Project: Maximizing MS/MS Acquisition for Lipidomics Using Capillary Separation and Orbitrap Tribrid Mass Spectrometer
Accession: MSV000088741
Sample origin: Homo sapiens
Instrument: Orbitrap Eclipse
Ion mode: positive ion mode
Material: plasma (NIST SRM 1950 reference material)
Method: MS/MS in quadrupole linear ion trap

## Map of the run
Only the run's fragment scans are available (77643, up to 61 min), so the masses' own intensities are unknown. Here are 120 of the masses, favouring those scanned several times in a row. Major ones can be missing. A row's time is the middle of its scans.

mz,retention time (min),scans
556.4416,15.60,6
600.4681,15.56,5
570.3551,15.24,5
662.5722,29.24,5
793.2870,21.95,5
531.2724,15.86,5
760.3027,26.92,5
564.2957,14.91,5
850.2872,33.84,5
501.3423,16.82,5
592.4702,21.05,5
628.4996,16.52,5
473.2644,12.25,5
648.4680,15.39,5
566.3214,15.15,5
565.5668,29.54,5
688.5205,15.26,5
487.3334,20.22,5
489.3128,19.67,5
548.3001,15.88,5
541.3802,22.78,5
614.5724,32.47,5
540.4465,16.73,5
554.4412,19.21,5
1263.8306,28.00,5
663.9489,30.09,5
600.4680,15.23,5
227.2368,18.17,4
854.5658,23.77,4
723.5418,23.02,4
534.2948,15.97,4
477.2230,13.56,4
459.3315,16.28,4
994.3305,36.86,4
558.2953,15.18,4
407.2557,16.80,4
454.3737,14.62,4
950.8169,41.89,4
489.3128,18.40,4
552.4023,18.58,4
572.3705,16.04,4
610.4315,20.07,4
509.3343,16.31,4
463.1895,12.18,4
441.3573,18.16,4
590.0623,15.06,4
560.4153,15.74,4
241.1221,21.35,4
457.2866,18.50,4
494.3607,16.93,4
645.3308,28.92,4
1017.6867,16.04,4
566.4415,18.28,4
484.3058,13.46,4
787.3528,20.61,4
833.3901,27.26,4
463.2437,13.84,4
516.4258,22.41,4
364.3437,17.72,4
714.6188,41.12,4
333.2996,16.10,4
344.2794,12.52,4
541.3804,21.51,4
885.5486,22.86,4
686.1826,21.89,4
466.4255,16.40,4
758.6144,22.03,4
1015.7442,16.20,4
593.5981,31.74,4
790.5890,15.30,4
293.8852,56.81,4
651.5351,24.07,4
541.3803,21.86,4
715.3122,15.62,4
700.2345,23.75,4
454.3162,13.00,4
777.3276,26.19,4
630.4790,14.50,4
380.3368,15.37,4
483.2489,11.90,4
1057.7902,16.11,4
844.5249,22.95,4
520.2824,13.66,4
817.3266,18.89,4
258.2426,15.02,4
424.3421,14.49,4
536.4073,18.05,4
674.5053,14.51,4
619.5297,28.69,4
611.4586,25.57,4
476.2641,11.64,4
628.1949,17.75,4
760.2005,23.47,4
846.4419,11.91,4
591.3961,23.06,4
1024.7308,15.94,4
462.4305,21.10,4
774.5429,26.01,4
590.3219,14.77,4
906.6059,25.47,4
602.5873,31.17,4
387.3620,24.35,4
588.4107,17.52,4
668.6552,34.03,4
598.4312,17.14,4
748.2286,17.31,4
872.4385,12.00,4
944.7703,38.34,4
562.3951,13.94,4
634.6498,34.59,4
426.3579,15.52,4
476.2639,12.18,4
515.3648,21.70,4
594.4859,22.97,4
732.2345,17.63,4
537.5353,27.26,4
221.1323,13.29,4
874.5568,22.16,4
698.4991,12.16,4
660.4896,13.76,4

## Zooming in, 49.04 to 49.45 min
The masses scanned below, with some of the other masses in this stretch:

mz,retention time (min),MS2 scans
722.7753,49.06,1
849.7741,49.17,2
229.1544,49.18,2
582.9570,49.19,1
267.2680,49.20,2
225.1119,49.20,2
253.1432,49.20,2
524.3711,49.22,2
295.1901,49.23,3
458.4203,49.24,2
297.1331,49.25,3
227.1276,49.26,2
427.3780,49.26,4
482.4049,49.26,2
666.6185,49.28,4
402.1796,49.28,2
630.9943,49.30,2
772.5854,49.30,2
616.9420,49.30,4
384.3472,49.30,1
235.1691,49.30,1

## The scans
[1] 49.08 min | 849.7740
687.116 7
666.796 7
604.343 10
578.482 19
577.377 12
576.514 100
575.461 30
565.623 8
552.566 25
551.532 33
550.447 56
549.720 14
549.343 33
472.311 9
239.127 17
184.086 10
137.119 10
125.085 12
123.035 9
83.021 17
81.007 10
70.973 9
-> Ion formula probably C53H102NO6+. What was isolated is the M+1 isotope of that ion.

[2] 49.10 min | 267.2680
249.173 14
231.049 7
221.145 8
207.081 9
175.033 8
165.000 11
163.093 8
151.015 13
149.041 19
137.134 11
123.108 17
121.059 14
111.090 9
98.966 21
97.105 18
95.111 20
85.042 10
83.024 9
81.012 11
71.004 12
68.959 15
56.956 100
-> No annotation.

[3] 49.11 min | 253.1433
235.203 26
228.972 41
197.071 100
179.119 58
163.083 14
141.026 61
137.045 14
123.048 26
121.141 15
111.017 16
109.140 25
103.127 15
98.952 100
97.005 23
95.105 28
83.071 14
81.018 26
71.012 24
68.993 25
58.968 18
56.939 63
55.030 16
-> Not annotated.

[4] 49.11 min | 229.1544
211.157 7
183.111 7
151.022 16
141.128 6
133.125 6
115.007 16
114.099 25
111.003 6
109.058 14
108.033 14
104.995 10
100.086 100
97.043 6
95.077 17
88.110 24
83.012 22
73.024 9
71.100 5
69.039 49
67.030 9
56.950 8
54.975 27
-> Ion formula probably C11H21N2O3+. A better scan would help confirm this. Much of the strong signal is not assigned to this ion.

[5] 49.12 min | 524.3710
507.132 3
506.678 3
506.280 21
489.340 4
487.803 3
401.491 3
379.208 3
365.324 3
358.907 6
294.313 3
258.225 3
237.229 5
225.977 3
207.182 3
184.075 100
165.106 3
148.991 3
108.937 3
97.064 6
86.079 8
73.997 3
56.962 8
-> Ion formula C26H55NO7P+; adduct and structure open. Likely class: Glycerophospholipids.
Peaks: 184.075: C12H10NO+; 97.064: C6H9O+

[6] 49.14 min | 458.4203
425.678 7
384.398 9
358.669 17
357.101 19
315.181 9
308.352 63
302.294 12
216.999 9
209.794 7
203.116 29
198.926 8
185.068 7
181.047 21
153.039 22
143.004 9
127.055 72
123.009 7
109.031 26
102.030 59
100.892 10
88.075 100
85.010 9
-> Ion formula probably C27H56NO4+.

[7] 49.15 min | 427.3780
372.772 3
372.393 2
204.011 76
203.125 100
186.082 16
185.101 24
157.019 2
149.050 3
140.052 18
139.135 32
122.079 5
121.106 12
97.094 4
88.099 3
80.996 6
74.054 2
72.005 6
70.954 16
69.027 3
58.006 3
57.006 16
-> Ion formula C26H51O4+; adduct and structure open. A better scan would help confirm this. Much of the strong signal is not assigned to this ion.

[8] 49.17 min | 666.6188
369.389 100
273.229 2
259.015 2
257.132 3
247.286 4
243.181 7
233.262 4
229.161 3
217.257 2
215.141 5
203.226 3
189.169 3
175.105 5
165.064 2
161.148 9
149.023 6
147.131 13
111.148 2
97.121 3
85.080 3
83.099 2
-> Ion formula C45H80NO2+; adduct and structure open. A better scan would help confirm this. Much of the strong signal is not assigned to this ion.

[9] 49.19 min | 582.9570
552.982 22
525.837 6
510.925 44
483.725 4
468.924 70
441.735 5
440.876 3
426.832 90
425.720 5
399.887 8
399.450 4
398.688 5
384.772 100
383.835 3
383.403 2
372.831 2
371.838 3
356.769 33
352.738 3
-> Reads as inorganic or metal-containing ion.

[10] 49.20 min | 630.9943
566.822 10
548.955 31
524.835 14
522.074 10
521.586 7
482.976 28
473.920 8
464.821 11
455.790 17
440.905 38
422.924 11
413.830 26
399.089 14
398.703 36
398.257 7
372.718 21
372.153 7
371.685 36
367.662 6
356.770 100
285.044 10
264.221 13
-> Reads as inorganic or metal-containing ion.

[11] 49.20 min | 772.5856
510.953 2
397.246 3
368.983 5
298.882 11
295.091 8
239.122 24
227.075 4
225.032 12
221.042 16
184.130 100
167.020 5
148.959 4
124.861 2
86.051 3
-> Ion formula probably C43H83NO8P+. Much of the strong signal is not assigned to this ion.

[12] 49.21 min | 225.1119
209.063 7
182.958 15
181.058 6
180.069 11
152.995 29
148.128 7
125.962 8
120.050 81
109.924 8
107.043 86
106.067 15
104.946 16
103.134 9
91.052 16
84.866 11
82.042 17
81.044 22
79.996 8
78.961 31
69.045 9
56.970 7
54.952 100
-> Ion formula C12H17O4+; adduct and structure open. A better scan would help confirm this. Much of the strong signal is not assigned to this ion.

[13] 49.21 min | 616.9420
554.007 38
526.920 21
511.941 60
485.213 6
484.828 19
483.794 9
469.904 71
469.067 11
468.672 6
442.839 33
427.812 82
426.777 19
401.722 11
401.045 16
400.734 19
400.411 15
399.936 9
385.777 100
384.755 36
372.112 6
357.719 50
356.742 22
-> Reads as inorganic or metal-containing ion.

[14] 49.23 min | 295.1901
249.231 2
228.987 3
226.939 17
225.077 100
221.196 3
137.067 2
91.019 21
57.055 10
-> Reads as siloxane background ion. A better scan would help confirm this.

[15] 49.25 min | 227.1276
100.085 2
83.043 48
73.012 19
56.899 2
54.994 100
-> Ion formula C12H19O4+; adduct and structure open. A better scan would help confirm this. Much of the strong signal is not assigned to this ion.

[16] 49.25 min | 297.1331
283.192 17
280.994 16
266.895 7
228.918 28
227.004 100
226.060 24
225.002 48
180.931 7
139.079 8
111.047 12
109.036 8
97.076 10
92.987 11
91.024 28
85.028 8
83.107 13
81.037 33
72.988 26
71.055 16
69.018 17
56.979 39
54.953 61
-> No annotation.

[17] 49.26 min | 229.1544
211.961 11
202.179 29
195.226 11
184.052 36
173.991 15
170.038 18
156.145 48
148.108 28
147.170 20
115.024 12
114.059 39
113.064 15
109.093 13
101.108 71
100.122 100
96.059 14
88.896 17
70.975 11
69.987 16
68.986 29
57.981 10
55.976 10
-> Ion formula probably C11H21N2O3+. A better scan would help confirm this. Much of the strong signal is not assigned to this ion.

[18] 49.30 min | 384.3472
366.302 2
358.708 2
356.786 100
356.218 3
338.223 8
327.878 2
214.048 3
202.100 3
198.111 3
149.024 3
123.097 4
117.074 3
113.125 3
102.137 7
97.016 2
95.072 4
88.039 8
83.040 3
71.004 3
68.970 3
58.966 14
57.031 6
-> Ion formula probably C23H46NO3+. Much of the strong signal is not assigned to this ion.

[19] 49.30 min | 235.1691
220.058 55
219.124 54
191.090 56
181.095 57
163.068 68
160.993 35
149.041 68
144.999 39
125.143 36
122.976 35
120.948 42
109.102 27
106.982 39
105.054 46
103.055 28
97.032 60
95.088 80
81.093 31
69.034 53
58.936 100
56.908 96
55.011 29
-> Ion formula probably C15H23O2+. Much of the strong signal is not assigned to this ion.

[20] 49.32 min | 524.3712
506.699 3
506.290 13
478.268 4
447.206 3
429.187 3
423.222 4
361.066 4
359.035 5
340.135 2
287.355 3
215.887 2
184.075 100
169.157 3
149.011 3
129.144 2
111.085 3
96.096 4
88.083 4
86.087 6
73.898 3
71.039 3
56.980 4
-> Ion formula C26H55NO7P+; adduct and structure open. Likely class: Glycerophospholipids.
Peaks: 184.075: C12H10NO+

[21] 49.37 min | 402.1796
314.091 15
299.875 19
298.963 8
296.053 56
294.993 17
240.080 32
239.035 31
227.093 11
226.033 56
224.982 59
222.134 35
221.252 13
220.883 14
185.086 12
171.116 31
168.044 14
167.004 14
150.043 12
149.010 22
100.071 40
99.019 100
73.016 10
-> Unknown.

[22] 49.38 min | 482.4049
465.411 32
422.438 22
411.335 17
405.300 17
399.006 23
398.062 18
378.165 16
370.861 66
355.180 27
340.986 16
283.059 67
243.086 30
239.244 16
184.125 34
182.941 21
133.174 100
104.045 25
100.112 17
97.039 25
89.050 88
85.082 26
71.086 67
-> Unassigned.

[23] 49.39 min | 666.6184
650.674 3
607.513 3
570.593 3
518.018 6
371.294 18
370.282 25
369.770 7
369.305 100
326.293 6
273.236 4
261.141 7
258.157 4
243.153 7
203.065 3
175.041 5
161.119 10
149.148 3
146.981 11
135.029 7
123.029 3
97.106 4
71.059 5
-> Ion formula C45H80NO2+; adduct and structure open. A better scan would help confirm this.

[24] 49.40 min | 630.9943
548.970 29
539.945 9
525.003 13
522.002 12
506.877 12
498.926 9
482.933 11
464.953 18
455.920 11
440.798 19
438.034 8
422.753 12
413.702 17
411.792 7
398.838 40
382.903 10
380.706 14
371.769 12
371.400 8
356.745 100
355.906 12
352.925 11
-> Reads as inorganic or metal-containing ion.

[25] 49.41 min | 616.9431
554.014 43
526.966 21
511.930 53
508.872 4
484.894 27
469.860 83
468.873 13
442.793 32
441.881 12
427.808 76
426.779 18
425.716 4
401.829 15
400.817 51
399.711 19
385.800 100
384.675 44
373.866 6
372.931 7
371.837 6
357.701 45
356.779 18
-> Reads as inorganic or metal-containing ion.

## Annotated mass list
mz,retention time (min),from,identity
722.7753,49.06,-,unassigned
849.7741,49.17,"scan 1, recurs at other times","perhaps an isotope peak of C53H102NO6+ (perhaps background, or a peak's tail)"
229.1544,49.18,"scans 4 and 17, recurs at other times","tentatively C11H21N2O3+ (the spectrum may be mixed) (perhaps background, or a peak's tail)"
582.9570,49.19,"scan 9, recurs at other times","probably an inorganic or metal-containing ion (perhaps background, or a peak's tail)"
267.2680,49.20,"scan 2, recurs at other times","unassigned (perhaps background, or a peak's tail)"
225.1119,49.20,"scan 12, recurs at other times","probably C12H17O4+ (the spectrum may be mixed) (perhaps background, or a peak's tail)"
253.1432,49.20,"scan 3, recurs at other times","unassigned (perhaps background, or a peak's tail)"
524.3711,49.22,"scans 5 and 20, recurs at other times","C26H55NO7P+ (perhaps background, or a peak's tail)"
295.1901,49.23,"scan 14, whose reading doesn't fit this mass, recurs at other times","unassigned (perhaps background, or a peak's tail)"
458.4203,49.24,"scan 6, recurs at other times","tentatively C27H56NO4+ (perhaps background, or a peak's tail)"
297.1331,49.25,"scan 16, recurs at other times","unassigned (perhaps background, or a peak's tail)"
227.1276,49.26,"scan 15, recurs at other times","probably C12H19O4+ (the spectrum may be mixed) (perhaps background, or a peak's tail)"
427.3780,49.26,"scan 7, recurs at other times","probably C26H51O4+ (the spectrum may be mixed) (perhaps background, or a peak's tail)"
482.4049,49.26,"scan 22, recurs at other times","unassigned (perhaps background, or a peak's tail)"
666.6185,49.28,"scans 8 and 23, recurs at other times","probably C45H80NO2+ (the spectrum may be mixed) (perhaps background, or a peak's tail)"
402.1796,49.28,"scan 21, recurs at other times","unassigned (perhaps background, or a peak's tail)"
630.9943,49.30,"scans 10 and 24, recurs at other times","probably an inorganic or metal-containing ion (perhaps background, or a peak's tail)"
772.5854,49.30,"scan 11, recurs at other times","tentatively C43H83NO8P+ (the spectrum may be mixed) (perhaps background, or a peak's tail)"
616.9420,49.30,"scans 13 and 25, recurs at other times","probably an inorganic or metal-containing ion (perhaps background, or a peak's tail)"
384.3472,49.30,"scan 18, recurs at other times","tentatively C23H46NO3+ (the spectrum may be mixed) (perhaps background, or a peak's tail)"
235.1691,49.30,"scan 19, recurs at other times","tentatively C15H23O2+ (the spectrum may be mixed) (perhaps background, or a peak's tail)"